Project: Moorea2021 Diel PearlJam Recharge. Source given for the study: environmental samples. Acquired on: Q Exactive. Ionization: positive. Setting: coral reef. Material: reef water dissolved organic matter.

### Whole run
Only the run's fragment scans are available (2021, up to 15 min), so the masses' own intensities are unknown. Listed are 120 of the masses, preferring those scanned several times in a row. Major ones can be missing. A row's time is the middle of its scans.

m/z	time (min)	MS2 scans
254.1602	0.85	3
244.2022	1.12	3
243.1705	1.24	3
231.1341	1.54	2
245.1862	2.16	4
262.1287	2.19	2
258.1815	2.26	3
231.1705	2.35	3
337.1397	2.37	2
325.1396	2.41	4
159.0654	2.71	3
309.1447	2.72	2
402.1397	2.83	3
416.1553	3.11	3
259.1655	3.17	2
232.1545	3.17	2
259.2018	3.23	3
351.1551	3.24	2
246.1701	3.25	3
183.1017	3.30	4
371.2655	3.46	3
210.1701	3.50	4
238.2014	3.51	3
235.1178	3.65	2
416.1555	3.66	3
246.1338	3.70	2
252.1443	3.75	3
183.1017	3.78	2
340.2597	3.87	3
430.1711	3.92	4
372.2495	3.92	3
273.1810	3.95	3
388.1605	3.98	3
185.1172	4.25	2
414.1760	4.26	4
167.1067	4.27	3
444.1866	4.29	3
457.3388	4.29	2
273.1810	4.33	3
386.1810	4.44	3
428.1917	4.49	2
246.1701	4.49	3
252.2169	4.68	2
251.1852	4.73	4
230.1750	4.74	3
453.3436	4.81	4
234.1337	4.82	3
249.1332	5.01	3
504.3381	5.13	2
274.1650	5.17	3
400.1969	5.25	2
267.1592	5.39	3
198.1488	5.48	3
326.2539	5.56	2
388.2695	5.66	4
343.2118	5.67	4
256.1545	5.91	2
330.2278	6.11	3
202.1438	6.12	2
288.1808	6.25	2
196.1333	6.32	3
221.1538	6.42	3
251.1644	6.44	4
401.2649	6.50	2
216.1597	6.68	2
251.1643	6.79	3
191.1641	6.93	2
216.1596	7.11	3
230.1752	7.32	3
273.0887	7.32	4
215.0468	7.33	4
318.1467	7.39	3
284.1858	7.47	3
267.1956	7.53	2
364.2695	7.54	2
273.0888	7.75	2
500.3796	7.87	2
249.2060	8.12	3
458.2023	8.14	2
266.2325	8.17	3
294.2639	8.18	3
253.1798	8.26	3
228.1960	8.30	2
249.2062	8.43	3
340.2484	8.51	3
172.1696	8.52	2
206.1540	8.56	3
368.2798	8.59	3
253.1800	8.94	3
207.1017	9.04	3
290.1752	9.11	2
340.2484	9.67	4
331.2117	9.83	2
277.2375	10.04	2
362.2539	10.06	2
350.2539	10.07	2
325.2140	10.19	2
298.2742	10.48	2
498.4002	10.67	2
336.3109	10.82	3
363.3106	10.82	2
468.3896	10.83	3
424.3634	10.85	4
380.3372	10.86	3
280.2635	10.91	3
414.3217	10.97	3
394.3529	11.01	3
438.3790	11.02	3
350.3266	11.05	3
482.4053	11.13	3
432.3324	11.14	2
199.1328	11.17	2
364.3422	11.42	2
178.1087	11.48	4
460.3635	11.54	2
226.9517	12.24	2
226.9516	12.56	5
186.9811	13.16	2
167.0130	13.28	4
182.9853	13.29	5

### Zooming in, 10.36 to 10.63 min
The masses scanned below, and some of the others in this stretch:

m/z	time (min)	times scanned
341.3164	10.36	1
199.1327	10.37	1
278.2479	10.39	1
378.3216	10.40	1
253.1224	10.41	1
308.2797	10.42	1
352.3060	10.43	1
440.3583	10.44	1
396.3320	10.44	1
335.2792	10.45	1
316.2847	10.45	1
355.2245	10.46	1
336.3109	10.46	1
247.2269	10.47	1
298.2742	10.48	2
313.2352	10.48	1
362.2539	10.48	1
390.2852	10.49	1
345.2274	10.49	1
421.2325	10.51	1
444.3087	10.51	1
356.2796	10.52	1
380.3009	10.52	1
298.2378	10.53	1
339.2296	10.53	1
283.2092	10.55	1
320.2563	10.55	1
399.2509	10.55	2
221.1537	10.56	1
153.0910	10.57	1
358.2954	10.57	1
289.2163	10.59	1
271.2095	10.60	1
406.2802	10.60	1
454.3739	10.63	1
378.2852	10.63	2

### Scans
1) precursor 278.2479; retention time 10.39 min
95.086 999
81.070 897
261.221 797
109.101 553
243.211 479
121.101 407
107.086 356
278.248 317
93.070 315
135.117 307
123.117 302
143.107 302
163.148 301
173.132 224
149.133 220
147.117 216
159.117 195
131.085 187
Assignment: Probably FA 18:3 amide, C18H31NO, as [M+H]+. (p = 0.75).
Annotated peaks: 278.248: C18H32NO+ precursor; 261.221: C18H29O+; 243.211: C18H27+; 163.148: C12H19+; 149.133: C11H17+; 147.117: C11H15+; 135.117: C10H15+; 131.085: C10H11+; 123.117: C9H15+; 121.101: C9H13+; 109.101: C8H13+; 107.086: C8H11+; 95.086: C7H11+; 93.070: C7H9+; 81.070: C6H9+

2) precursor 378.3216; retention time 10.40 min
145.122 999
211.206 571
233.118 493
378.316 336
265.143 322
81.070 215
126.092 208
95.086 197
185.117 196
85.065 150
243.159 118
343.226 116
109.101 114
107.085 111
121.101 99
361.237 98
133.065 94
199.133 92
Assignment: Tentative composition C20H44NO5+. A better scan would help confirm this. (p = 0.71).
Annotated peaks: 199.133: C11H19O3+; 185.117: C10H17O3+; 145.122: C8H17O2+; 133.065: C9H9O+; 121.101: C9H13+; 109.101: C8H13+; 107.085: C8H11+; 95.086: C7H11+; 85.065: C5H9O+; 81.070: C6H9+

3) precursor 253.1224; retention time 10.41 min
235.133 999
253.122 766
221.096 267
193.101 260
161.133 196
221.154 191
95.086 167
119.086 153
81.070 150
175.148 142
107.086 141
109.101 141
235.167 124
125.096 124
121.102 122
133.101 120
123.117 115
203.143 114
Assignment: Ion formula C17H17O2+; adduct and structure open. A better scan would help confirm this.

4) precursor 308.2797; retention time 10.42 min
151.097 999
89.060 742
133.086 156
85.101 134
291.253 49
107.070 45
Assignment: Tentatively 2-[2-(2-decoxyethoxy)ethoxy]ethanol, CCCCCCCCCCOCCOCCOCCO or a related isomer (C16H34O4, [M+NH4]+). (p = 0.56).
Annotated peaks: 291.253: C16H35O4+; 151.097: C6H15O4+; 107.070: C4H11O3+; 85.101: C6H13+

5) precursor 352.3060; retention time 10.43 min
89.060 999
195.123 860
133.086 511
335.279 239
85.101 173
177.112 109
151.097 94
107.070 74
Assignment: C18H42NO5+; most likely C18H38O5 as [M+NH4]+. No structure assigned. (p = 0.99). Class: Organooxygen compounds.
Chance of each structure for C18H38O5 [M+NH4]+: 2-[2-[2-(2-decoxyethoxy)ethoxy]ethoxy]ethanol, CCCCCCCCCCOCCOCCOCCOCCO, p=37%; 2-[2-[2-[2-(8-methylnonoxy)ethoxy]ethoxy]ethoxy]ethanol, CC(C)CCCCCCCOCCOCCOCCOCCO, p=5%; none of these, p=58%
Annotated peaks: 335.279: C18H39O5+; 195.123: C8H19O5+; 151.097: C6H15O4+; 107.070: C4H11O3+; 85.101: C6H13+

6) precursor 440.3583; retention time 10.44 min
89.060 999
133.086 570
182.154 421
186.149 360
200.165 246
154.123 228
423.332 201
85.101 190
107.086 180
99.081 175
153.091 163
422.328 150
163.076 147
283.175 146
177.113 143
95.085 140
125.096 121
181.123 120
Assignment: Ion formula C22H50NO7+; adduct and structure open. (p = 0.96). Class: Organooxygen compounds.
Annotated peaks: 423.332: C22H47O7+; 283.175: C12H27O7+; 200.165: C11H22NO2+; 186.149: C10H20NO2+; 182.154: C11H20NO+; 181.123: C11H17O2+; 177.113: C8H17O4+; 163.076: C10H11O2+; 154.123: C9H16NO+; 153.091: C9H13O2+; 133.086: C6H13O3+; 125.096: C8H13O+; 107.086: C8H11+; 99.081: C6H11O+; 95.085: C7H11+; 89.060: C4H9O2+; 85.101: C6H13+

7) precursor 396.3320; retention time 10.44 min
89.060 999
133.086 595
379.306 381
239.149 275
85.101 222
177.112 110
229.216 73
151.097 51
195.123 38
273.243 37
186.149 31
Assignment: Tentatively 2-[2-[2-[2-(2-decoxyethoxy)ethoxy]ethoxy]ethoxy]ethanol, CCCCCCCCCCOCCOCCOCCOCCOCCO or a related isomer (C20H42O6, [M+NH4]+). (p = 0.51). Class: Organooxygen compounds.
Annotated peaks: 379.306: C20H43O6+; 239.149: C10H23O6+; 177.112: C8H17O4+; 151.097: C6H15O4+; 133.086: C6H13O3+; 89.060: C4H9O2+; 85.101: C6H13+

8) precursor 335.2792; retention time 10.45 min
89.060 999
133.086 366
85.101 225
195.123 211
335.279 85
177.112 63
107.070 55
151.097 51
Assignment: Appears at about the same time as scan 5, and together they fit one molecule, C18H38O5, as [M+NH4]+ there and [M+H]+ here. That would make the ion C18H39O5+.
Annotated peaks: 335.279: C18H39O5+ precursor; 195.123: C8H19O5+; 151.097: C6H15O4+; 107.070: C4H11O3+

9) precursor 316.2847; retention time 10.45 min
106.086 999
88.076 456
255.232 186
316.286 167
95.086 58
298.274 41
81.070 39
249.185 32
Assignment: Tentatively N,N-bis(2-hydroxyethyl)tetradecanamide, CCCCCCCCCCCCCC(=O)N(CCO)CCO or a related isomer (C18H37NO3, [M+H]+). (p = 0.53). Class: Fatty Acyls.
Annotated peaks: 316.286: C18H38NO3+ precursor; 298.274: C18H36NO2+; 255.232: C16H31O2+; 106.086: C4H12NO2+; 95.086: C7H11+; 88.076: C4H10NO+

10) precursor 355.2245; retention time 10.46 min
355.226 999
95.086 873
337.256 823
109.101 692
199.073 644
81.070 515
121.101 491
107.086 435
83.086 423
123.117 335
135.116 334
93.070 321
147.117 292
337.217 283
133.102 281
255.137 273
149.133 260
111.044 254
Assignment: Tentative composition C21H32NaO3+. A better scan would help confirm this. (p = 0.80).
Annotated peaks: 355.226: C21H32NaO3+ precursor; 255.137: C15H20NaO2+; 199.073: C11H12NaO2+; 149.133: C11H17+; 147.117: C11H15+; 135.116: C10H15+; 133.102: C10H13+; 123.117: C9H15+; 121.101: C9H13+; 111.044: C6H7O2+; 109.101: C8H13+; 107.086: C8H11+; 95.086: C7H11+; 93.070: C7H9+; 83.086: C6H11+; 81.070: C6H9+

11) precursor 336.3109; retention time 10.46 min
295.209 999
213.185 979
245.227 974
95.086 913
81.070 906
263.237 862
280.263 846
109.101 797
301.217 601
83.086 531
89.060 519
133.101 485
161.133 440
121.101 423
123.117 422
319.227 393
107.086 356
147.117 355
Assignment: Tentative composition C18H42NO4+. (p = 0.76).
Annotated peaks: 161.133: C12H17+; 147.117: C11H15+; 133.101: C10H13+; 123.117: C9H15+; 121.101: C9H13+; 109.101: C8H13+; 107.086: C8H11+; 95.086: C7H11+; 83.086: C6H11+; 81.070: C6H9+

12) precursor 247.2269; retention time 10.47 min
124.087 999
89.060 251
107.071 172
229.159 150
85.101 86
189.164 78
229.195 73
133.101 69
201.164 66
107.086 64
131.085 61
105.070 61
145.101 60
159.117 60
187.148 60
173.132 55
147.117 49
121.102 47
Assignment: C14H31O3+; most likely C14H30O3 as [M+H]+. No structure assigned.

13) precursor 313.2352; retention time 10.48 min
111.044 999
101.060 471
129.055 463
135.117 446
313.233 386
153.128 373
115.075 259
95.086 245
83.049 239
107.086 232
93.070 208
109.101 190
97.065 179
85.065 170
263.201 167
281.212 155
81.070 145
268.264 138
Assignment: Appears at about the same time as scan 4, and together they fit one molecule, C16H34O4, as [M+NH4]+ there and [M+Na]+ here. So this ion is probably C16H34NaO4+.
Annotated peaks: 313.233: C16H34NaO4+ precursor; 153.128: C10H17O+; 135.117: C10H15+; 115.075: C6H11O2+; 109.101: C8H13+; 107.086: C8H11+; 101.060: C5H9O2+; 97.065: C6H9O+; 95.086: C7H11+; 93.070: C7H9+; 85.065: C5H9O+; 83.049: C5H7O+; 81.070: C6H9+

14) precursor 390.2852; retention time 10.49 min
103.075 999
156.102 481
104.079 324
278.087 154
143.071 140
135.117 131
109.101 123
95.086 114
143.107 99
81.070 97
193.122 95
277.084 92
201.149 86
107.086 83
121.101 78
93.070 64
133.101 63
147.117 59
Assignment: Tentative composition C20H40NO6+. (p = 0.52).
Annotated peaks: 201.149: C11H21O3+; 193.122: C12H17O2+; 156.102: C8H14NO2+; 147.117: C11H15+; 143.107: C8H15O2+; 143.071: C7H11O3+; 135.117: C10H15+; 133.101: C10H13+; 121.101: C9H13+; 109.101: C8H13+; 107.086: C8H11+; 103.075: C5H11O2+; 95.086: C7H11+; 93.070: C7H9+; 81.070: C6H9+

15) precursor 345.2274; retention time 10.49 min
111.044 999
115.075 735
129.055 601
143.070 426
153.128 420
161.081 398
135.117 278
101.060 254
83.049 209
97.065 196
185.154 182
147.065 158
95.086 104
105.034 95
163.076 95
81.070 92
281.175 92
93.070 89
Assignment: C18H33O6+; most likely C18H32O6 as [M+H]+. No structure assigned. (p = 0.99). Class: Fatty Acyls.
Annotated peaks: 281.175: C16H25O4+; 185.154: C11H21O2+; 163.076: C10H11O2+; 161.081: C7H13O4+; 153.128: C10H17O+; 147.065: C6H11O4+; 143.070: C7H11O3+; 135.117: C10H15+; 129.055: C6H9O3+; 115.075: C6H11O2+; 111.044: C6H7O2+; 105.034: C7H5O+; 101.060: C5H9O2+; 97.065: C6H9O+; 95.086: C7H11+; 93.070: C7H9+; 83.049: C5H7O+; 81.070: C6H9+

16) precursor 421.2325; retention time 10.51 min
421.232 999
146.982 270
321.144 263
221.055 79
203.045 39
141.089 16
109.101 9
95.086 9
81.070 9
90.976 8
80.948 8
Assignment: C18H39NaO7P+; most likely C18H39O7P as [M+Na]+. No structure assigned. (p = 0.99).
Chance of each structure for C18H39O7P [M+Na]+: Tri(butoxyethyl)phosphate, CCCCOCCOP(=O)(OCCOCCCC)OCCOCCCC, p=17%; none of these, p=83%
Annotated peaks: 421.232: C18H39NaO7P+ precursor; 321.144: C12H27NaO6P+; 221.055: C6H15NaO5P+; 203.045: C6H13NaO4P+; 146.982: C2H5NaO4P+; 141.089: C6H14NaO2+

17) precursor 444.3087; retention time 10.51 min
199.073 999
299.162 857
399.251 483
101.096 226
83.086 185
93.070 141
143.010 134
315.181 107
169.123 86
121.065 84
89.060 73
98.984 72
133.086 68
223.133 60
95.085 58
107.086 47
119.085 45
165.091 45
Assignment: C20H47NO7P+; most likely C20H43O7P as [M+NH4]+. No structure assigned. A better scan would help confirm this. (p = 0.79).
Annotated peaks: 399.251: C18H40O7P+; 299.162: C12H28O6P+; 223.133: C13H19O3+; 199.073: C6H16O5P+; 169.123: C10H17O2+; 165.091: C10H13O2+; 143.010: C2H8O5P+; 133.086: C6H13O3+; 121.065: C8H9O+; 119.085: C9H11+; 107.086: C8H11+; 101.096: C6H13O+; 98.984: H4O4P+; 95.085: C7H11+; 93.070: C7H9+; 89.060: C4H9O2+; 83.086: C6H11+

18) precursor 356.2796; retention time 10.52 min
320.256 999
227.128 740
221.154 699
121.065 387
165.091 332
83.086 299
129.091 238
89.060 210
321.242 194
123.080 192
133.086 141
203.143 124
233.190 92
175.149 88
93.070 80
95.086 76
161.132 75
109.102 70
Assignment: C20H38NO4+; most likely C20H34O4 as [M+NH4]+. No structure assigned. (p = 0.89). Class: Benzene and substituted derivatives.
Chance of each structure for C20H34O4 [M+NH4]+: CC(C)(C)CC(C)(C)c1ccc(OCCOCCOCCO)cc1, p=49%; none of these, p=51%
Annotated peaks: 321.242: C20H33O3+; 227.128: C12H19O4+; 175.149: C13H19+; 165.091: C10H13O2+; 161.132: C12H17+; 129.091: C7H13O2+; 123.080: C8H11O+; 121.065: C8H9O+; 109.102: C8H13+; 95.086: C7H11+; 93.070: C7H9+; 83.086: C6H11+

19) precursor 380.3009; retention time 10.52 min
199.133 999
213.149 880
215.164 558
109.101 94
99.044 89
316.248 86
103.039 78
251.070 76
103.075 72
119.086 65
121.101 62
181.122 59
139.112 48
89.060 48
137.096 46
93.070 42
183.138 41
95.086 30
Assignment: C19H42NO6+; most likely C19H38O6 as [M+NH4]+. No structure assigned. Much of the strong signal is not assigned to this ion.

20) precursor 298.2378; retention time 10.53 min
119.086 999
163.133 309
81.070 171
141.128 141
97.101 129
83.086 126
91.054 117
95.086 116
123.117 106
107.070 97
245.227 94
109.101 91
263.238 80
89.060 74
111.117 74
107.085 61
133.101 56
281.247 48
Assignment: Ion formula C17H32NO3+; adduct and structure open. (p = 0.99).
Annotated peaks: 163.133: C8H19O3+; 141.128: C9H17O+; 133.101: C10H13+; 123.117: C9H15+; 119.086: C9H11+; 111.117: C8H15+; 109.101: C8H13+; 107.085: C8H11+; 107.070: C4H11O3+; 97.101: C7H13+; 95.086: C7H11+; 91.054: C7H7+; 83.086: C6H11+; 81.070: C6H9+

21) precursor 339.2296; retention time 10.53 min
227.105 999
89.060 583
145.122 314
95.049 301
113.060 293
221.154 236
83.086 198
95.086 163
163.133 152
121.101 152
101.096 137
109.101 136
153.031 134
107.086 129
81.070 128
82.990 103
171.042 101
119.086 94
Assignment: Small ions: 163.133 C8H19O3+, 145.122 C8H17O2+, 121.101 C9H13+, 119.086 C9H11+, 113.060 C6H9O2+, 109.101 C8H13+, 107.086 C8H11+, 101.096 C6H13O+, 95.086 C7H11+, 95.049 C6H7O+, 89.060 C4H9O2+, 83.086 C6H11+, 81.070 C6H9+. Possible markers: 89.060 (polyethylene glycol unit). Ranked ion formulas (unconfirmed): C16H36O5P+, score 0.16; C21H32NaO2+, score 0.09.

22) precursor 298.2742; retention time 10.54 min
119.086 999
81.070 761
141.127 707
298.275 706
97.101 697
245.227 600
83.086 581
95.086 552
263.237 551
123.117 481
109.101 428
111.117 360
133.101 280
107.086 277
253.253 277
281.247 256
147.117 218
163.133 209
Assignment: Ion formula C18H36NO2+; adduct and structure open. (p = 1.00). Class: Fatty Acyls.
Annotated peaks: 298.275: C18H36NO2+ precursor; 281.247: C18H33O2+; 263.237: C18H31O+; 253.253: C17H33O+; 245.227: C18H29+; 147.117: C11H15+; 141.127: C9H17O+; 133.101: C10H13+; 123.117: C9H15+; 119.086: C9H11+; 111.117: C8H15+; 109.101: C8H13+; 107.086: C8H11+; 97.101: C7H13+; 95.086: C7H11+; 83.086: C6H11+; 81.070: C6H9+

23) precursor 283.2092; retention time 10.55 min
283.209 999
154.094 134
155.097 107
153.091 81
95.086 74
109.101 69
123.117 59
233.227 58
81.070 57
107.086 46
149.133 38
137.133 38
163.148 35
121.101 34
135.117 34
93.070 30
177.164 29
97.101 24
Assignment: Small ions: 163.148 C12H19+, 149.133 C11H17+, 137.133 C10H17+, 135.117 C10H15+, 123.117 C9H15+, 121.101 C9H13+, 109.101 C8H13+, 107.086 C8H11+, 97.101 C7H13+, 95.086 C7H11+, 93.070 C7H9+, 81.070 C6H9+.

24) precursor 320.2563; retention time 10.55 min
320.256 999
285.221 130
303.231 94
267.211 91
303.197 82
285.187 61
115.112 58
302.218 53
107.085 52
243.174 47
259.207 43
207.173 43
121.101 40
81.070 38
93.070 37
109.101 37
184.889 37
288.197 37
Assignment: Ion formula C18H35NNaO2+; adduct and structure open. Another ion of the same compound would help confirm this.

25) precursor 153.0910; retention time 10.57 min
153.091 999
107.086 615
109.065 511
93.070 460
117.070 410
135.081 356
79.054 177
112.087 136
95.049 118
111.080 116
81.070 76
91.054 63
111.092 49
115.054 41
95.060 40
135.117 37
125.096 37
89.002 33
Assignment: Ion formula C9H13O2+; adduct and structure open. (p = 1.00).
Annotated peaks: 153.091: C9H13O2+ precursor; 135.081: C9H11O+; 125.096: C8H13O+; 117.070: C9H9+; 111.080: C7H11O+; 109.065: C7H9O+; 107.086: C8H11+; 95.049: C6H7O+; 93.070: C7H9+; 91.054: C7H7+; 81.070: C6H9+; 79.054: C6H7+

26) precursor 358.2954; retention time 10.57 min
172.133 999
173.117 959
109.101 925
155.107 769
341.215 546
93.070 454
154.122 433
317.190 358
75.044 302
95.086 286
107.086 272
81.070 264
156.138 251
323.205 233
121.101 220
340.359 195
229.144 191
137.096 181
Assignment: Ion formula C20H40NO4+; adduct and structure open. (p = 0.93).
Annotated peaks: 229.144: C12H21O4+; 173.117: C9H17O3+; 172.133: C9H18NO2+; 156.138: C9H18NO+; 155.107: C9H15O2+; 154.122: C9H16NO+; 137.096: C9H13O+; 121.101: C9H13+; 109.101: C8H13+; 107.086: C8H11+; 95.086: C7H11+; 93.070: C7H9+; 81.070: C6H9+; 75.044: C3H7O2+

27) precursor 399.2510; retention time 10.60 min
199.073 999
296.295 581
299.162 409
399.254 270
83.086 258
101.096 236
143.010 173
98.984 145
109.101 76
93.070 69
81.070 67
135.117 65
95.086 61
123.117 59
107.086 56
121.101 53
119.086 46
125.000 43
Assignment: Elutes with scan 16, and the two masses fit one molecule, C18H39O7P, as [M+Na]+ there and [M+H]+ here. Likely Tri(butoxyethyl)phosphate, CCCCOCCOP(=O)(OCCOCCCC)OCCOCCCC (C18H39O7P, [M+H]+). (p = 0.89). Class: Organic phosphoric acids and derivatives.
Chance of each structure for C18H39O7P [M+H]+: Tri(butoxyethyl)phosphate, CCCCOCCOP(=O)(OCCOCCCC)OCCOCCCC, p=89%; none of these, p=11%
Annotated peaks: 399.254: C18H40O7P+ precursor; 299.162: C12H28O6P+; 199.073: C6H16O5P+; 143.010: C2H8O5P+; 135.117: C10H15+; 125.000: C2H6O4P+; 123.117: C9H15+; 121.101: C9H13+; 119.086: C9H11+; 109.101: C8H13+; 107.086: C8H11+; 101.096: C6H13O+; 98.984: H4O4P+; 95.086: C7H11+; 93.070: C7H9+; 83.086: C6H11+; 81.070: C6H9+

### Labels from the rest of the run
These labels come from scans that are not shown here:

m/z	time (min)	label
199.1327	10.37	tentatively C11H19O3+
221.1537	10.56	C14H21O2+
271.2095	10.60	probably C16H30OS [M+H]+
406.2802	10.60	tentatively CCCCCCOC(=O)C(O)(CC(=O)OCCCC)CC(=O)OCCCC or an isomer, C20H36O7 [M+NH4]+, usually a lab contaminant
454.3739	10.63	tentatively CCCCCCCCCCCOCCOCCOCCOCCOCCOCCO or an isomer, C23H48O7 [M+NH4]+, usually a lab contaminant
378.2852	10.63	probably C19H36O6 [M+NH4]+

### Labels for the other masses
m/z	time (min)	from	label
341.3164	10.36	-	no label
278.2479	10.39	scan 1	likely FA 18:3 amide, C18H31NO [M+H]+
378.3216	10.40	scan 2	tentatively C20H44NO5+
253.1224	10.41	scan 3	probably C17H17O2+
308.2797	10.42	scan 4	tentatively 2-[2-(2-decoxyethoxy)ethoxy]ethanol or an isomer, C16H34O4 [M+NH4]+, usually a lab contaminant
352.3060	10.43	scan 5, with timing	probably [M+NH4]+ of the molecule that gives 335.2792 (C18H38O5)
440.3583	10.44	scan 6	C22H50NO7+
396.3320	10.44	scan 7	tentatively 2-[2-[2-[2-(2-decoxyethoxy)ethoxy]ethoxy]ethoxy]ethanol or an isomer, C20H42O6 [M+NH4]+, usually a lab contaminant
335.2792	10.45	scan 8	probably C18H38O5 [M+H]+
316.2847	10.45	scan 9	tentatively N,N-bis(2-hydroxyethyl)tetradecanamide or an isomer, C18H37NO3 [M+H]+, usually a lab contaminant
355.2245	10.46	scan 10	tentatively C21H32NaO3+
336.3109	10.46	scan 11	tentatively C18H42NO4+, in a PEG-type series, so probably a contaminant
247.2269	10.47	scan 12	probably C14H30O3 [M+H]+
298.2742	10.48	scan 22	C18H36NO2+
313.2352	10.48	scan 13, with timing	probably [M+Na]+ of the molecule that gives 308.2797 (tentatively 2-[2-(2-decoxyethoxy)ethoxy]ethanol or an isomer), usually a lab contaminant
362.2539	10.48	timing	probably [M+NH4]+ of the molecule that gives 345.2274 (C18H32O6)
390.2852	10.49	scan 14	tentatively C20H40NO6+
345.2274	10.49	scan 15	probably C18H32O6 [M+H]+
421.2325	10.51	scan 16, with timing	probably [M+Na]+ of the molecule that gives 399.2509 (likely Tri(butoxyethyl)phosphate), usually a lab contaminant
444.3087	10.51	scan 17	probably C20H43O7P [M+NH4]+
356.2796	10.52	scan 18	probably C20H34O4 [M+NH4]+
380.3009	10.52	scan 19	probably C19H38O6 [M+NH4]+ (the spectrum may be mixed)
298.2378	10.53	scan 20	C17H32NO3+
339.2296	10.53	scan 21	no label
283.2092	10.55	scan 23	no label
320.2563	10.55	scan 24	probably C18H35NNaO2+
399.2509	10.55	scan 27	likely Tri(butoxyethyl)phosphate, C18H39O7P [M+H]+, usually a lab contaminant
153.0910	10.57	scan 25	C9H13O2+
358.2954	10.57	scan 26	C20H40NO4+
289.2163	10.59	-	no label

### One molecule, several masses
- At 10.42 min, 2 masses probably come from one molecule, tentatively 2-[2-(2-decoxyethoxy)ethoxy]ethanol or an isomer (C16H34O4), usually a lab contaminant: 308.2797 [M+NH4]+ and 313.2352 [M+Na]+.
- At 10.45 min, 2 masses probably come from one molecule, C18H38O5: 335.2792 [M+H]+ and 352.3060 [M+NH4]+.
- At 10.49 min, 2 masses probably come from one molecule, C18H32O6: 345.2274 [M+H]+ and 362.2539 [M+NH4]+.
- At 10.55 min, 2 masses probably come from one molecule, likely Tri(butoxyethyl)phosphate (C18H39O7P), usually a lab contaminant: 399.2509 [M+H]+ and 421.2325 [M+Na]+.